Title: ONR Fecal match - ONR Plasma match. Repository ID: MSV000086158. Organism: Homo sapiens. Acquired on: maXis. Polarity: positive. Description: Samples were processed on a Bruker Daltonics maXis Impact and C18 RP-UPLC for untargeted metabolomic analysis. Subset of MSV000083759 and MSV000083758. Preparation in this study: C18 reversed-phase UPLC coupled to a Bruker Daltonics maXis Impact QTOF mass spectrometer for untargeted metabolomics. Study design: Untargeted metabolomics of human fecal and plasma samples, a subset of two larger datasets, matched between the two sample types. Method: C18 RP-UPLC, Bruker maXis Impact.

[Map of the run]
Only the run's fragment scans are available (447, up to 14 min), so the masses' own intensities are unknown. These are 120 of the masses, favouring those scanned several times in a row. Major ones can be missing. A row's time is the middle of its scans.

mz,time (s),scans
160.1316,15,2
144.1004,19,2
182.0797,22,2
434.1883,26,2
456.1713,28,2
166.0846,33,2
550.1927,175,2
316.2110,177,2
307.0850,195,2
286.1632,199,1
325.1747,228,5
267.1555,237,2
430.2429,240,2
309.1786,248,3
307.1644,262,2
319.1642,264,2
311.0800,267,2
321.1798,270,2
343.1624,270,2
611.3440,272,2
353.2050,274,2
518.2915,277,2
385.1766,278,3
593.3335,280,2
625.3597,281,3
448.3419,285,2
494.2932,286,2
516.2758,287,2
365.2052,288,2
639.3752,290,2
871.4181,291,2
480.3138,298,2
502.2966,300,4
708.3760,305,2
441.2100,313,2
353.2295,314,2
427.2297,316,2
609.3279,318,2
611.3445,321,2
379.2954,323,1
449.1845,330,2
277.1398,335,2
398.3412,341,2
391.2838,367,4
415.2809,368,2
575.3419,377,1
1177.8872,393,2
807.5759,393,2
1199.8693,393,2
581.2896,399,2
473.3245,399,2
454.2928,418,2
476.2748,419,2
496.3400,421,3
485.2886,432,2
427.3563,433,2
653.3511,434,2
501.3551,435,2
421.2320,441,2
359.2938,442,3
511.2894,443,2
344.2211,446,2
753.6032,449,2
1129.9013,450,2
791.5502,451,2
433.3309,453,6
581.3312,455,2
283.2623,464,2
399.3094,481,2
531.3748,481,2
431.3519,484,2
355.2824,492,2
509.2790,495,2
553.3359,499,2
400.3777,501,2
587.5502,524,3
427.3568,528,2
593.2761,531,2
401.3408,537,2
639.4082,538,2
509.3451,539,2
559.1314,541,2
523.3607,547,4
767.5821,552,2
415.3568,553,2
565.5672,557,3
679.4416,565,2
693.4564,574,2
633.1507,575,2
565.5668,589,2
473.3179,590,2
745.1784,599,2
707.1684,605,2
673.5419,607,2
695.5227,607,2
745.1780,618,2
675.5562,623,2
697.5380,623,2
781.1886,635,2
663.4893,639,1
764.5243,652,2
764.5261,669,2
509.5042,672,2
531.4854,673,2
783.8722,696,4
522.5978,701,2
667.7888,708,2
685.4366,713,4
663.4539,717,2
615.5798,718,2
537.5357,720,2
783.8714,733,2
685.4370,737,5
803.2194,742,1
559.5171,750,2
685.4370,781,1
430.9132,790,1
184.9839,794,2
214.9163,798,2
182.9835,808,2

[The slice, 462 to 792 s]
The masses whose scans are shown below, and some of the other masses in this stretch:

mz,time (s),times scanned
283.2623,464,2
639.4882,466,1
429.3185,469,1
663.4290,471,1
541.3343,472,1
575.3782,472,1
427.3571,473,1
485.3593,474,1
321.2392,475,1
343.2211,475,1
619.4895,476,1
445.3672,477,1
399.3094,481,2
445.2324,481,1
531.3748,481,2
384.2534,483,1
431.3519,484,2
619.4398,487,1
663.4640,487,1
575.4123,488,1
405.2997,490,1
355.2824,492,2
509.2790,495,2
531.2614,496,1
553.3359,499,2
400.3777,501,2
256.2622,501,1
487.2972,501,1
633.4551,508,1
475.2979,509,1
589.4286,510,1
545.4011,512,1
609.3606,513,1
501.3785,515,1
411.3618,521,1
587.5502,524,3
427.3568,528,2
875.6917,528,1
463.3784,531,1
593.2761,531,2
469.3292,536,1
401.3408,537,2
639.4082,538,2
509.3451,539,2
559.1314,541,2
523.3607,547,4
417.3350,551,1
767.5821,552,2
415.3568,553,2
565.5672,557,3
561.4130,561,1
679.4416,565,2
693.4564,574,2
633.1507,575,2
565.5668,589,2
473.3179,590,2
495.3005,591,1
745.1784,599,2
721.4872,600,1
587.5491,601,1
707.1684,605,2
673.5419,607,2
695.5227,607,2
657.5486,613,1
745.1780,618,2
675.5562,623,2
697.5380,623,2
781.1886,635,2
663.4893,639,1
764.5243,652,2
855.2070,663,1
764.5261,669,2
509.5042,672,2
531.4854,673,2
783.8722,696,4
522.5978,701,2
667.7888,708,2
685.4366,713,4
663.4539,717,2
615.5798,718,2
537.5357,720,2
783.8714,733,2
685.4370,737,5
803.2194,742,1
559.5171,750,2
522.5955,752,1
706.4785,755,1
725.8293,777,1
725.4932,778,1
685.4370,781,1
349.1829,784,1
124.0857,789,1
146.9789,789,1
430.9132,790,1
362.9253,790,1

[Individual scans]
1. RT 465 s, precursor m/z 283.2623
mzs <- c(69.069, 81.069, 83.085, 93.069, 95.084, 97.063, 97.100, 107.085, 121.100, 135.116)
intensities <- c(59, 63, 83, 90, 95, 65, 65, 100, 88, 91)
Ion formula C18H35O2+; adduct and structure open. (p = 1.00). Class: Fatty Acyls.
Assigned peaks:
  69.069 = C5H9+
  81.069 = C6H9+
  83.085 = C6H11+
  93.069 = C7H9+
  95.084 = C7H11+
  97.063 = C6H9O+
  97.100 = C7H13+
  107.085 = C8H11+
  121.100 = C9H13+
  135.116 = C10H15+

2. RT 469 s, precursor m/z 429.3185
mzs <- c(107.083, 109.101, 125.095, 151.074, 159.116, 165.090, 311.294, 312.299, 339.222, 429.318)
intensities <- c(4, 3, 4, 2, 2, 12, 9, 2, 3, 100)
Low-mass fragments fit 159.116 C12H15+, 109.101 C8H13+.

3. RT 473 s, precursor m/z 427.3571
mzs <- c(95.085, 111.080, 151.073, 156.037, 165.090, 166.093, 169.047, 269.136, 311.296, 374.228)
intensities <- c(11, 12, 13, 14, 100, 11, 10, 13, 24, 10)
Tentative composition C29H47O2+. (p = 0.76).
Assigned peaks:
  95.085 = C7H11+
  111.080 = C7H11O+
  151.073 = C9H11O2+
  165.090 = C10H13O2+

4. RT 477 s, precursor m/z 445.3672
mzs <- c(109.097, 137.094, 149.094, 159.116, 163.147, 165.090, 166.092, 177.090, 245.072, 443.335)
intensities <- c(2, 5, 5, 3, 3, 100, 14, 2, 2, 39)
Likely formula C29H48O3 ([M+H]+, ion C29H49O3+). (p = 0.84).
Candidates for C29H48O3 [M+H]+, with the chance of each:
  Cc1c(C)c2c(c(C)c1O)CCC(C)(CCCC(C)CCCC(C)CCCC(C)C=O)O2 (in silico), p=8%
  Cc1c(C)c2c(c(C)c1O)CC(=O)C(C)(CCCC(C)CCCC(C)CCCC(C)C)O2, p=4%
  Cc1c(C)c2c(c(C)c1O)CCC(C)(CCCC(C)CCCC(C)CCCC1(C)CO1)O2 (in silico), p=4%
  other, p=84%
Assigned peaks:
  137.094 = C9H13O+
  149.094 = C10H13O+
  165.090 = C10H13O2+

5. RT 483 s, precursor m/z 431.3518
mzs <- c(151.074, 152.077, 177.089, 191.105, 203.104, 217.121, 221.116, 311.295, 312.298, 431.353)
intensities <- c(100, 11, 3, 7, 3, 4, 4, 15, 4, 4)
Likely formula C28H46O3 ([M+H]+, ion C28H47O3+). (p = 0.84). Class: Prenol lipids.
Candidates for C28H46O3 [M+H]+, with the chance of each:
  Cc1c(O)cc2c(c1C)OC(C)(C(=O)CCC(C)CCCC(C)CCCC(C)C)CC2 (in silico), p=8%
  Cc1c(O)cc2c(c1C)OC(C)(CCCC(C)CCCC(C)CCCC(C)C)CC2=O, p=4%
  other, p=88%
Assigned peaks:
  151.074 = C9H11O2+
  191.105 = C12H15O2+
  217.121 = C14H17O2+
  221.116 = C13H17O3+
  431.353 = C28H47O3+ (precursor)

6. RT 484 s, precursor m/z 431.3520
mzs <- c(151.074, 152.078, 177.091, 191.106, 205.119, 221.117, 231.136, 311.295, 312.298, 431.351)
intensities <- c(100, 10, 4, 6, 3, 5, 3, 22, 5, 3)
Likely formula C28H46O3 ([M+H]+, ion C28H47O3+). (p = 0.83). Class: Prenol lipids.
Candidates for C28H46O3 [M+H]+, with the chance of each:
  Cc1c(O)cc2c(c1C)OC(C)(C(=O)CCC(C)CCCC(C)CCCC(C)C)CC2 (in silico), p=8%
  Cc1c(O)cc2c(c1C)OC(C)(CCCC(C)CCCC(C)CCCC(C)C)CC2=O, p=4%
  other, p=88%
Assigned peaks:
  151.074 = C9H11O2+
  191.106 = C12H15O2+
  221.117 = C13H17O3+
  431.351 = C28H47O3+ (precursor)

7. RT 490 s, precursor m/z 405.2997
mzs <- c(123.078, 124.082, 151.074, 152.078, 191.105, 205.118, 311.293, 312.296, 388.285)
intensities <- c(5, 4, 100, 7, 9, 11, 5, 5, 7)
Tentatively 11'-Carboxy-gamma-chromanol, Cc1c(O)cc2c(c1C)OC(C)(CCCC(C)CCCC(C)CCC(=O)O)CC2 or a related isomer (C25H40O4, [M+H]+). A better scan would help confirm this. (p = 0.61).
Assigned peaks:
  151.074 = C9H11O2+
  191.105 = C12H15O2+

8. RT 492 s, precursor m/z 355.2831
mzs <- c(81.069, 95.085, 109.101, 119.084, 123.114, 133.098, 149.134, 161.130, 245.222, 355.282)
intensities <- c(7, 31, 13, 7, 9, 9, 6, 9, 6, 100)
Likely formula C21H38O4 ([M+H]+, ion C21H39O4+). (p = 0.92).
Assigned peaks:
  81.069 = C6H9+
  95.085 = C7H11+
  109.101 = C8H13+
  119.084 = C9H11+
  245.222 = C18H29+
  355.282 = C21H39O4+ (precursor)

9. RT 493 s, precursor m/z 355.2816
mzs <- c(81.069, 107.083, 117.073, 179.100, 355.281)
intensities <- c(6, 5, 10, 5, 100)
Tentative composition C21H39O4+. A better scan would help confirm this.

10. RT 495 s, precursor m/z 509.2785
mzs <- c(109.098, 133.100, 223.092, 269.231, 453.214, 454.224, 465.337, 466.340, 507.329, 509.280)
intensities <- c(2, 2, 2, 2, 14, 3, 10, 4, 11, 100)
Precursor loses C4H8 to 453.214. Low-mass fragments fit 133.100 C10H13+.

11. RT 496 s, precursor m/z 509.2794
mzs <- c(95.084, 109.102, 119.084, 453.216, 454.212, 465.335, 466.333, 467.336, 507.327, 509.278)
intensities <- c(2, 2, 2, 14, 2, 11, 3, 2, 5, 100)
Tentative composition C29H43NaO4P+. Another ion of the same compound would help confirm this.

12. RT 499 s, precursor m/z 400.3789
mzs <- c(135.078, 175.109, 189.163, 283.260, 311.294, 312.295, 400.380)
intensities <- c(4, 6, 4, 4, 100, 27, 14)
Tentative composition C24H50NO3+. (p = 0.86).
Candidates for C24H50NO3 [M]+, with the chance of each:
  2-hydroxyethyl-dimethyl-(2-octadecanoyloxyethyl)azanium, CCCCCCCCCCCCCCCCCC(=O)OCC[N+](C)(C)CCO, p=45%
  other, p=55%
Assigned peaks:
  135.078 = C9H11O+
  189.163 = C14H21+
  283.260 = C18H35O2+
  311.294 = C20H39O2+
  400.380 = C24H50NO3+ (precursor)

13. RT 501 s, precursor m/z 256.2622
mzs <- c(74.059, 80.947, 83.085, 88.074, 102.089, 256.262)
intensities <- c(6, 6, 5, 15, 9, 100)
Tentatively Palmitamide, CCCCCCCCCCCCCCCC(N)=O or a related isomer (C16H33NO, [M+H]+). (p = 0.67).
Candidates for C16H33NO [M+H]+, with the chance of each:
  Palmitamide, CCCCCCCCCCCCCCCC(N)=O, p=44%
  other, p=56%
Assigned peaks:
  74.059 = C3H8NO+
  83.085 = C6H11+
  88.074 = C4H10NO+
  102.089 = C5H12NO+
  256.262 = C16H34NO+ (precursor)

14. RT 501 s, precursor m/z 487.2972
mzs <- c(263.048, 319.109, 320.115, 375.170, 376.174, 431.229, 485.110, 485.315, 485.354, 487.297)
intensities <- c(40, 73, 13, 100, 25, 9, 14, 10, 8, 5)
[M+H]+ of C29H43O4P; best candidate, uncertain: CC(C)(C)c1cc2c(c(C(C)(C)C)c1)OP(=O)(O)Oc1c(cc(C(C)(C)C)cc1C(C)(C)C)C2. (p = 0.58). Class: Organic phosphoric acids and derivatives.
Candidates for C29H43O4P [M+H]+, with the chance of each:
  CC(C)(C)c1cc2c(c(C(C)(C)C)c1)OP(=O)(O)Oc1c(cc(C(C)(C)C)cc1C(C)(C)C)C2, p=58%
  other, p=42%
Assigned peaks:
  319.109 = C17H20O4P+
  375.170 = C21H28O4P+
  431.229 = C25H36O4P+
  487.297 = C29H44O4P+ (precursor)

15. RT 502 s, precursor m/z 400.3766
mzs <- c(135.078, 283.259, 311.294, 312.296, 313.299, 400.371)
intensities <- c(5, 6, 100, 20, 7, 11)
Tentative composition C24H50NO3+. (p = 0.86).
Candidates for C24H50NO3 [M]+, with the chance of each:
  2-hydroxyethyl-dimethyl-(2-octadecanoyloxyethyl)azanium, CCCCCCCCCCCCCCCCCC(=O)OCC[N+](C)(C)CCO, p=45%
  other, p=55%
Assigned peaks:
  135.078 = C9H11O+
  283.259 = C18H35O2+
  311.294 = C20H39O2+
  400.371 = C24H50NO3+ (precursor)

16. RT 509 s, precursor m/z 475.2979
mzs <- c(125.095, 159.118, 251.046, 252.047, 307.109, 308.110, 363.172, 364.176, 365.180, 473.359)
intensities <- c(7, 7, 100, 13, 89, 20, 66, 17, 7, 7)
Likely formula C28H43O4P ([M+H]+, ion C28H44O4P+). (p = 0.89).
Assigned peaks:
  125.095 = C8H13O+
  307.109 = C16H20O4P+
  363.172 = C20H28O4P+

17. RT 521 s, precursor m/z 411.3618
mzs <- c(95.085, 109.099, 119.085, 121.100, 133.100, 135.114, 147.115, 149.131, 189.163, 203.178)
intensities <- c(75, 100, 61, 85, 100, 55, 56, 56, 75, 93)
Likely formula C29H46O ([M+H]+, ion C29H47O+). (p = 0.81).
Candidates for C29H46O [M+H]+, with the chance of each:
  CC1(C)CCC2CCC3(C)C(=CCC4C5(C)CCC(=O)C(C)(C)C5CCC43C)C2C1, p=29%
  CC1CCC2(C)CCC3(C)C(=CCC4C5(C)CCC(=O)C(C)C5CCC43C)C2C1C, p=3%
  other, p=68%
Assigned peaks:
  95.085 = C7H11+
  109.099 = C8H13+
  119.085 = C9H11+
  121.100 = C9H13+
  133.100 = C10H13+
  147.115 = C11H15+
  149.131 = C11H17+
  189.163 = C14H21+
  203.178 = C15H23+

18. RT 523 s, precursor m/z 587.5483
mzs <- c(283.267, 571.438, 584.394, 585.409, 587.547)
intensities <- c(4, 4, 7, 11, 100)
Ion formula C36H72N2NaO2+; adduct and structure open. Another ion of the same compound would help confirm this.

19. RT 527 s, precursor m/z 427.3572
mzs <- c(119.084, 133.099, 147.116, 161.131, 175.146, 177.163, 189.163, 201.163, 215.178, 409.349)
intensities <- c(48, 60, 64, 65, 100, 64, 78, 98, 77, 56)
Ion formula C29H47O2+; adduct and structure open. (p = 1.00).
Assigned peaks:
  119.084 = C9H11+
  133.099 = C10H13+
  147.116 = C11H15+
  161.131 = C12H17+
  175.146 = C13H19+
  177.163 = C13H21+
  189.163 = C14H21+
  201.163 = C15H21+
  215.178 = C16H23+

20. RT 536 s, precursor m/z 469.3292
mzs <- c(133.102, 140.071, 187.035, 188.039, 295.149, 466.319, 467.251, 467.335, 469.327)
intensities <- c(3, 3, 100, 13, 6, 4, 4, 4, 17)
Tentative composition C28H46NaO4+. Another ion of the same compound would help confirm this. (p = 0.86).
Assigned peaks:
  187.035 = C9H8NaO3+
  469.327 = C28H46NaO4+ (precursor)

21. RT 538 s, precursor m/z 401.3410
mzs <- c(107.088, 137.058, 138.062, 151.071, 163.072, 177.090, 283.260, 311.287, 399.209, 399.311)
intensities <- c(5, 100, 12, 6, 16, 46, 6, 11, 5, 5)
Candidate ion formulas, none certain: C27H45O2+ 0.82. Under C27H45O2+: assigned product ions: 283.260 C18H35O2+, 177.090 C11H13O2+, 137.058 C8H9O2+.

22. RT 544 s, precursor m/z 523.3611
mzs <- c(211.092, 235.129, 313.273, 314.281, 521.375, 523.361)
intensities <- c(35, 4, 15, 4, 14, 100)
Tentative composition C28H52NaO7+.
Assigned peaks:
  211.092 = C9H16NaO4+
  235.129 = C12H20NaO3+
  313.273 = C19H37O3+
  523.361 = C28H52NaO7+ (precursor)

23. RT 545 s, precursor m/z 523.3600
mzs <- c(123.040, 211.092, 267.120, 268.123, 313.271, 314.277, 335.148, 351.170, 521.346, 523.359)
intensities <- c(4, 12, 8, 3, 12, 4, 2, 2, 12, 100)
Tentative composition C28H52NaO7+.
Assigned peaks:
  123.040 = C5H8NaO2+
  211.092 = C9H16NaO4+
  313.271 = C19H37O3+
  523.359 = C28H52NaO7+ (precursor)

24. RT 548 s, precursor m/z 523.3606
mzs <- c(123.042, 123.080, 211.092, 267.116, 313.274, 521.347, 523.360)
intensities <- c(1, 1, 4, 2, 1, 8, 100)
Tentative composition C28H52NaO7+.

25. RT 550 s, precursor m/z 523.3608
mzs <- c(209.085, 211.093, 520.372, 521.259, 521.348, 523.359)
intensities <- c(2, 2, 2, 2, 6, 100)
Tentative composition C28H52NaO7+. A better scan would help confirm this.

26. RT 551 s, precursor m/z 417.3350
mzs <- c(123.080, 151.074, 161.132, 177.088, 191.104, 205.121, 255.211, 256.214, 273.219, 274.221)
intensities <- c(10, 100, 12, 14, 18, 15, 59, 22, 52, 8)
[M+H]+ of C27H44O3; probably Tigogenin, CC1CCC2(OC1)OC1CC3C4CCC5CC(O)CCC5(C)C4CCC3(C)C1C2C or a near isomer. A better scan would help confirm this. (p = 0.75).
Candidates for C27H44O3 [M+H]+, with the chance of each:
  Tigogenin, CC1CCC2(OC1)OC1CC3C4CCC5CC(O)CCC5(C)C4CCC3(C)C1C2C, p=41%
  CC1CCC2(OC1)OC1CC3C4CCC5CCC(O)CC5(C)C4CCC3(C)C1C2C, p=6%
  other, p=53%
Assigned peaks:
  123.080 = C8H11O+
  151.074 = C9H11O2+
  161.132 = C12H17+
  177.088 = C11H13O2+
  191.104 = C12H15O2+
  205.121 = C13H17O2+
  273.219 = C19H29O+

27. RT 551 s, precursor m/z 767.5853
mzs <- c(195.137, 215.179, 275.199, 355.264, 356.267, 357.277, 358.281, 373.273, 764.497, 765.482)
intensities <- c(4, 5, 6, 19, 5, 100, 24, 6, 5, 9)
Likely formula C48H78O7 ([M+H]+, ion C48H79O7+). (p = 0.86). Class: Steroids and steroid derivatives.
Candidates for C48H78O7 [M+H]+, with the chance of each:
  CC(CCC(=O)OC1CCC2(C)C(C1)CC(O)C1C2CCC2(C)C(C(C)CCC(=O)O)CCC12)C1CCC2C3C(O)CC4CC(O)CCC4(C)C3CCC12C, p=12%
  CC(CCC(=O)OC1CCC2(C)C(CCC3C2CC(O)C2(C)C(C(C)CCC(=O)O)CCC32)C1)C1CCC2C3CCC4CC(O)CCC4(C)C3CC(O)C12C, p=8%
  CC(CCC(=O)O)C1CCC2C3C(O)CC4CC(OC(=O)CCC(C)C5CCC6C7CCC8CC(O)CCC8(C)C7CC(O)C56C)CCC4(C)C3CCC12C, p=3%
  CC(CCC(=O)OC1CCC2(C)C(C1)CC(O)C1C2CCC2(C)C(C(C)CCC(=O)O)CCC12)C1CCC2C3CC(O)C4CC(O)CCC4(C)C3CCC12C, p=3%
  CC(CCC(=O)OC1CC2CC(O)CCC2(C)C2CCC3(C)C(C(C)CCC(=O)O)CCC3C12)C1CCC2C3C(O)CC4CC(O)CCC4(C)C3CCC12C, p=3%
  other, p=71%
Assigned peaks:
  195.137 = C12H19O2+
  275.199 = C18H27O2+
  357.277 = C24H37O2+
  373.273 = C24H37O3+

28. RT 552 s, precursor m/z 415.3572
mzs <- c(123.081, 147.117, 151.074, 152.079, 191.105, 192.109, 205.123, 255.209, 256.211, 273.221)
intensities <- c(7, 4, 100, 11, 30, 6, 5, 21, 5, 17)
Tentative composition C28H47O2+. (p = 0.87).
Candidates for C28H46O2 [M+H]+, with the chance of each:
  CC(C)=CCCC(C)CCCC(C)CCCC1(C)CCc2cc(O)c(C)c(C)c2O1, p=28%
  CC(C)=CCCC(C)CCCC(C)CCCC1(C)CCc2c(C)c(O)cc(C)c2O1, p=13%
  other, p=59%
Assigned peaks:
  147.117 = C11H15+
  151.074 = C9H11O2+
  191.105 = C12H15O2+
  255.209 = C19H27+
  273.221 = C19H29O+

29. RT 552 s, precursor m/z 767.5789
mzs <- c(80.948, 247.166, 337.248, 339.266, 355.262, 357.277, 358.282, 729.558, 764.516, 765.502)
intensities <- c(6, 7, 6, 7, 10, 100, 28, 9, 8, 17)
Likely formula C48H78O7 ([M+H]+, ion C48H79O7+). (p = 0.92).
Candidates for C48H78O7 [M+H]+, with the chance of each:
  CC(CCC(=O)OC1CCC2(C)C(C1)CC(O)C1C2CCC2(C)C(C(C)CCC(=O)O)CCC12)C1CCC2C3C(O)CC4CC(O)CCC4(C)C3CCC12C, p=14%
  CC(CCC(=O)O)C1CCC2C3C(O)CC4CC(OC(=O)CCC(C)C5CCC6C7CCC8CC(O)CCC8(C)C7CC(O)C56C)CCC4(C)C3CCC12C, p=4%
  CC(CCC(=O)OC1CCC2(C)C(CCC3C2CC(O)C2(C)C(C(C)CCC(=O)O)CCC32)C1)C1CCC2C3CCC4CC(O)CCC4(C)C3CC(O)C12C, p=4%
  CC(CCC(=O)OC1CCC2(C)C(CCC3C2CC(O)C2(C)C(C(C)CCC(=O)O)CCC32)C1)C1CCC2C3C(O)CC4CC(O)CCC4(C)C3CCC12C, p=3%
  other, p=75%
Assigned peaks:
  247.166 = C16H23O2+
  337.248 = C24H33O+
  339.266 = C24H35O+
  355.262 = C24H35O2+
  357.277 = C24H37O2+
  729.558 = C45H77O7+

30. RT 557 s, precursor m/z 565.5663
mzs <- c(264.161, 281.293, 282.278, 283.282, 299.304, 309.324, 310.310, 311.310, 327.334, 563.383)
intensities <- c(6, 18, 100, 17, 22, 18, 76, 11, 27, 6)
Likely formula C36H72N2O2 ([M+H]+, ion C36H73N2O2+). (p = 0.99). Class: Fatty Acyls.
Candidates for C36H72N2O2 [M+H]+, with the chance of each:
  N-[2-(hexadecanoylamino)ethyl]octadecanamide, CCCCCCCCCCCCCCCCCC(=O)NCCNC(=O)CCCCCCCCCCCCCCC, p=59%
  other, p=41%
Assigned peaks:
  281.293 = C18H37N2+
  282.278 = C18H36NO+
  299.304 = C18H39N2O+
  309.324 = C20H41N2+
  327.334 = C20H43N2O+

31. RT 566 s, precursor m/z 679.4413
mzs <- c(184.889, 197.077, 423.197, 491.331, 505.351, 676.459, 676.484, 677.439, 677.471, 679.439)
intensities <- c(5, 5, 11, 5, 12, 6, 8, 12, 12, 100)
Ion formula C36H64NaO10+; adduct and structure open. A better scan would help confirm this.

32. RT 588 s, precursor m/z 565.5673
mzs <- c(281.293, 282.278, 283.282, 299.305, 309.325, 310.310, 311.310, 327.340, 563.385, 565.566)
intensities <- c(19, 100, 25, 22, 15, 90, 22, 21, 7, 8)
Likely formula C36H72N2O2 ([M+H]+, ion C36H73N2O2+). (p = 0.99). Class: Fatty Acyls.
Candidates for C36H72N2O2 [M+H]+, with the chance of each:
  N-[2-(hexadecanoylamino)ethyl]octadecanamide, CCCCCCCCCCCCCCCCCC(=O)NCCNC(=O)CCCCCCCCCCCCCCC, p=59%
  other, p=41%
Assigned peaks:
  281.293 = C18H37N2+
  282.278 = C18H36NO+
  299.305 = C18H39N2O+
  309.325 = C20H41N2+
  310.310 = C20H40NO+
  565.566 = C36H73N2O2+ (precursor)

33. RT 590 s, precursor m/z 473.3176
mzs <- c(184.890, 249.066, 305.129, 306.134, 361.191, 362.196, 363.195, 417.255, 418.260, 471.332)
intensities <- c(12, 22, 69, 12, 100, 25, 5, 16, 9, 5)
Likely formula C29H45O3P ([M+H]+, ion C29H46O3P+). (p = 0.94).
Candidates for C29H45O3P [M+H]+, with the chance of each:
  CC(C)(C)c1ccc(OP(C)(=O)Oc2ccc(C(C)(C)C)cc2C(C)(C)C)c(C(C)(C)C)c1, p=25%
  bis(2,4-ditert-butylphenyl) methyl phosphite, COP(Oc1ccc(C(C)(C)C)cc1C(C)(C)C)Oc1ccc(C(C)(C)C)cc1C(C)(C)C, p=14%
  Cc1cc(C(C)(C)C)c(OP(O)Oc2ccc(C(C)(C)C)cc2C(C)(C)C)c(C(C)(C)C)c1, p=11%
  other, p=50%
Assigned peaks:
  305.129 = C17H22O3P+
  361.191 = C21H30O3P+
  417.255 = C25H38O3P+

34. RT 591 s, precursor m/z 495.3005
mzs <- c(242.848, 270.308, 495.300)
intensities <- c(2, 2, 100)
Comes out with scan 33, and together they fit one molecule, C29H45O3P, as [M+H]+ there and [M+Na]+ here. That would make the ion C29H45NaO3P+.

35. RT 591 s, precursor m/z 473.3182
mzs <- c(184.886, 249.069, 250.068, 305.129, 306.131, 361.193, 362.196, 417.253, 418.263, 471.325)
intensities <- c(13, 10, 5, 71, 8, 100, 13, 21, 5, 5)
Likely formula C29H45O3P ([M+H]+, ion C29H46O3P+).

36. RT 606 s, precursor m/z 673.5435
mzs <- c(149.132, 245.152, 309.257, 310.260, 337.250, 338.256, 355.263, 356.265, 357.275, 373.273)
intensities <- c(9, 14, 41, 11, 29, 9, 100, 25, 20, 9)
Likely formula C42H72O6 ([M+H]+, ion C42H73O6+). (p = 0.95). Class: Steroids and steroid derivatives.
Candidates for C42H72O6 [M+H]+, with the chance of each:
  CCCCCCC(O)CCCCCCCCCCC(=O)OC1CCC2(C)C(CCC3C2CC(=O)C2(C)C(C(C)CCC(=O)O)CCC32)C1 (in silico), p=9%
  CCCCCCCCC=CCCCCCCCC(=O)OC1CCC2(C)C(C1)CC(O)C1C2CC(O)C2(C)C(C(C)CCC(=O)O)CCC12, p=7%
  other, p=84%
Assigned peaks:
  149.132 = C11H17+
  245.152 = C16H21O2+
  309.257 = C23H33+
  337.250 = C24H33O+
  355.263 = C24H35O2+
  357.275 = C24H37O2+
  373.273 = C24H37O3+

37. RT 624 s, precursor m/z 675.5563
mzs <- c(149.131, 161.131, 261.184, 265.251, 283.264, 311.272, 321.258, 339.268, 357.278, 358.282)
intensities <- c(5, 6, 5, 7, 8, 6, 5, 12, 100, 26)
Ion formula C42H75O6+; adduct and structure open. (p = 0.90). Class: Steroids and steroid derivatives.
Assigned peaks:
  149.131 = C11H17+
  161.131 = C12H17+
  261.184 = C17H25O2+
  265.251 = C18H33O+
  311.272 = C23H35+
  339.268 = C24H35O+
  357.278 = C24H37O2+

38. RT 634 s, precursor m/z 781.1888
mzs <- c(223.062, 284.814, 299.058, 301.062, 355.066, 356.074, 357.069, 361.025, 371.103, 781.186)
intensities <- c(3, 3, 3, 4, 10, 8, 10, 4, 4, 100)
Likely siloxane background ion. A better scan would help confirm this. (p = 0.93)

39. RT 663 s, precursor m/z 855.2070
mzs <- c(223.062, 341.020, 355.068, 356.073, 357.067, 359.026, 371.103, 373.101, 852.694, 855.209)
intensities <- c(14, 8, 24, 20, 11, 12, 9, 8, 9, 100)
Likely siloxane background ion. (p = 0.95)

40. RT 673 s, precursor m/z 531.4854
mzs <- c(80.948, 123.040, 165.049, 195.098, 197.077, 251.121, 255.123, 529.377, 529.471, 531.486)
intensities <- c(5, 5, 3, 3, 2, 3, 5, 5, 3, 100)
Ion formula C32H64N2NaO2+; adduct and structure open. Another ion of the same compound would help confirm this.

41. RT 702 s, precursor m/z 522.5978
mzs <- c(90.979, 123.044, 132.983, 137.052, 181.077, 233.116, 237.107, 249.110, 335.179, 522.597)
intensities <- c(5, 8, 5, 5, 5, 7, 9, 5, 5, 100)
Tentative composition C36H76N+. A better scan would help confirm this.

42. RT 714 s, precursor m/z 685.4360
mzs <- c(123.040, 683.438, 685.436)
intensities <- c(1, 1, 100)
Ion formula C42H63NaO4P+; adduct and structure open. Another ion of the same compound would help confirm this.

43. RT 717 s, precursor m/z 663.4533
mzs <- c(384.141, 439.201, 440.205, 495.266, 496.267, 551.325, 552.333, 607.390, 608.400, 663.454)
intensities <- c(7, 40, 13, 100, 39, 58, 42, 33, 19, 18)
[M+H]+ of Tris(2,4-di-tert-butylphenyl)phosphate (C42H63O4P); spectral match. CC(C)(C)c1ccc(OP(=O)(Oc2ccc(C(C)(C)C)cc2C(C)(C)C)Oc2ccc(C(C)(C)C)cc2C(C)(C)C)c(C(C)(C)C)c1.
Assigned peaks:
  439.201 = C26H32O4P+
  551.325 = C34H48O4P+
  607.390 = C38H56O4P+
  663.454 = C42H64O4P+ (precursor)

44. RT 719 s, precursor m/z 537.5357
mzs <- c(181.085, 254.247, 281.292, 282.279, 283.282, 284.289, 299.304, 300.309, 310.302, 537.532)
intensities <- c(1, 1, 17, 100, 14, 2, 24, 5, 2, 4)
Tentatively N-[2-(hexadecanoylamino)ethyl]hexadecanamide, CCCCCCCCCCCCCCCC(=O)NCCNC(=O)CCCCCCCCCCCCCCC or a related isomer (C34H68N2O2, [M+H]+). (p = 0.68).
Assigned peaks:
  281.292 = C18H37N2+
  282.279 = C18H36NO+
  299.304 = C18H39N2O+
  537.532 = C34H69N2O2+ (precursor)

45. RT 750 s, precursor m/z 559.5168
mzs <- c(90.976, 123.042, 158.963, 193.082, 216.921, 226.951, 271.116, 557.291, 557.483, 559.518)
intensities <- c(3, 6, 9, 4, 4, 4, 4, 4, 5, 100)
Likely inorganic or metal-containing ion. A better scan would help confirm this. (p = 0.69)

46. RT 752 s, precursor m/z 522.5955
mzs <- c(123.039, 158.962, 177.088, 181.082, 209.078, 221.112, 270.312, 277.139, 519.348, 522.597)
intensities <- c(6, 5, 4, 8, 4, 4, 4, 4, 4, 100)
Tentative composition C36H76N+.

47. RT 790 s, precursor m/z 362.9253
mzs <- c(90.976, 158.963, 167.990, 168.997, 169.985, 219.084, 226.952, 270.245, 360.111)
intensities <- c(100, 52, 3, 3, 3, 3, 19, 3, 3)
Likely salt cluster ion. (p = 0.80)

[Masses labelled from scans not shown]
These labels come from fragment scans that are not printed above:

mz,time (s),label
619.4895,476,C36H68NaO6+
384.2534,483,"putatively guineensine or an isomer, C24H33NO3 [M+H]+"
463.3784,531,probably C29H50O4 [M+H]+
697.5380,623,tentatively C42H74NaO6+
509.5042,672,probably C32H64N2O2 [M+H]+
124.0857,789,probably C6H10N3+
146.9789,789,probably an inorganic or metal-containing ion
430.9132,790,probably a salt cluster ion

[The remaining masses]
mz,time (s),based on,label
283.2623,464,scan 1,C18H35O2+
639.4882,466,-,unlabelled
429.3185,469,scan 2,unlabelled
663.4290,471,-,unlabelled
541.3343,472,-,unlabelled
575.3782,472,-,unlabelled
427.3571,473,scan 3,tentatively C29H47O2+
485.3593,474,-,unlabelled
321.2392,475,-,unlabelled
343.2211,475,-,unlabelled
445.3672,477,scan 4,probably C29H48O3 [M+H]+
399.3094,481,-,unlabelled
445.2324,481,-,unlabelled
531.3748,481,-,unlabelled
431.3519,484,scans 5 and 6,probably C28H46O3 [M+H]+
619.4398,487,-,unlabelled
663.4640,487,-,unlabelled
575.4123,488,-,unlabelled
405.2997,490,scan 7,"tentatively 11'-Carboxy-gamma-chromanol or an isomer, C25H40O4 [M+H]+"
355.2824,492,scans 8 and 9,probably C21H38O4 [M+H]+
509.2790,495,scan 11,tentatively C29H43NaO4P+
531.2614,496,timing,"probably [M+2Na-H]+ of the molecule that gives 487.2972 (C29H43O4P), usually a lab contaminant"
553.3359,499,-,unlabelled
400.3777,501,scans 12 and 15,tentatively C24H50NO3+
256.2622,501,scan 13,"tentatively Palmitamide or an isomer, C16H33NO [M+H]+, usually a lab contaminant"
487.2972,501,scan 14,"tentatively CC(C)(C)c1cc2c(c(C(C)(C)C)c1)OP(=O)(O)Oc1c(cc(C(C)(C)C)cc1C(C)(C)C)C2, C29H43O4P [M+H]+, usually a lab contaminant"
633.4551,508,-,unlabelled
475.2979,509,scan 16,probably C28H43O4P [M+H]+
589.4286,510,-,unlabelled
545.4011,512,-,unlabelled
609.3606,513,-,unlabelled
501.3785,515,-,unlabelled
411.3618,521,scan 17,probably C29H46O [M+H]+
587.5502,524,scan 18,probably C36H72N2NaO2+
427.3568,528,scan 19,C29H47O2+
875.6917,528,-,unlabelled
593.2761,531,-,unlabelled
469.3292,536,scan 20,tentatively C28H46NaO4+
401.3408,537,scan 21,unlabelled
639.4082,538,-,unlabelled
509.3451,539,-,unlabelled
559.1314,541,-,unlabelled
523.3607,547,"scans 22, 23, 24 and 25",tentatively C28H52NaO7+
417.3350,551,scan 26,"likely Tigogenin or an isomer, C27H44O3 [M+H]+"
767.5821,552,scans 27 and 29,probably C48H78O7 [M+H]+
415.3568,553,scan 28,tentatively C28H47O2+
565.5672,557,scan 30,probably C36H72N2O2 [M+H]+
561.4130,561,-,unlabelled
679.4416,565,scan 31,probably C36H64NaO10+
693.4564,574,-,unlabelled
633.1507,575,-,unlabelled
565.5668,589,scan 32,probably C36H72N2O2 [M+H]+
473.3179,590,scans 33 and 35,probably C29H45O3P [M+H]+
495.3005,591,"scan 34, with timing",probably [M+Na]+ of the molecule that gives 473.3179 (C29H45O3P)
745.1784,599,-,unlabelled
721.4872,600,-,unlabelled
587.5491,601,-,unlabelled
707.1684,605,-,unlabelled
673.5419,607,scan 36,probably C42H72O6 [M+H]+
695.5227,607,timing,probably [M+Na]+ of the molecule that gives 673.5419 (C42H72O6)
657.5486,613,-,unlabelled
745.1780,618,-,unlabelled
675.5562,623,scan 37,C42H75O6+
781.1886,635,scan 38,probably a siloxane background ion
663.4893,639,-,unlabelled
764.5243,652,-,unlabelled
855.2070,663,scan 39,probably a siloxane background ion
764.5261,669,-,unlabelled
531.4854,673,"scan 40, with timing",probably [M+Na]+ of the molecule that gives 509.5042 (C32H64N2O2)
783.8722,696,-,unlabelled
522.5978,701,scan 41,tentatively C36H76N+
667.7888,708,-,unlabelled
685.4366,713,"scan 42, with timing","probably [M+Na]+ of the molecule that gives 663.4539 (putatively Tris(2,4-di-tert-butylphenyl)phosphate), usually a lab contaminant"
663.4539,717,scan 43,"putatively Tris(2,4-di-tert-butylphenyl)phosphate, C42H63O4P [M+H]+, usually a lab contaminant"
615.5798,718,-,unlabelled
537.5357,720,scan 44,"tentatively N-[2-(hexadecanoylamino)ethyl]hexadecanamide or an isomer, C34H68N2O2 [M+H]+, usually a lab contaminant"
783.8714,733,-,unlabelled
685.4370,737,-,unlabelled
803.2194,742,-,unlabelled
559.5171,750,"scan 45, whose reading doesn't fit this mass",unlabelled
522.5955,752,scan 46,tentatively C36H76N+
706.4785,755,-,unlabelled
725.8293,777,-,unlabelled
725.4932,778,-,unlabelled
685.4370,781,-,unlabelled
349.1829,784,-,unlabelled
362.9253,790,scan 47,probably a salt cluster ion

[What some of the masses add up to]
- At 501 s, 2 masses probably come from one molecule, tentatively CC(C)(C)c1cc2c(c(C(C)(C)C)c1)OP(=O)(O)Oc1c(cc(C(C)(C)C)cc1C(C)(C)C)C2 (C29H43O4P), usually a lab contaminant: 487.2972 [M+H]+ and 531.2614 [M+2Na-H]+.
- At 590 s, 2 masses probably come from one molecule, C29H45O3P: 473.3179 [M+H]+ and 495.3005 [M+Na]+.
- At 607 s, 2 masses probably come from one molecule, C42H72O6: 673.5419 [M+H]+ and 695.5227 [M+Na]+.
- At 672 s, 2 masses probably come from one molecule, C32H64N2O2: 509.5042 [M+H]+ and 531.4854 [M+Na]+.
- At 717 s, 2 masses probably come from one molecule, putatively Tris(2,4-di-tert-butylphenyl)phosphate (C42H63O4P), usually a lab contaminant: 663.4539 [M+H]+ and 685.4366 [M+Na]+.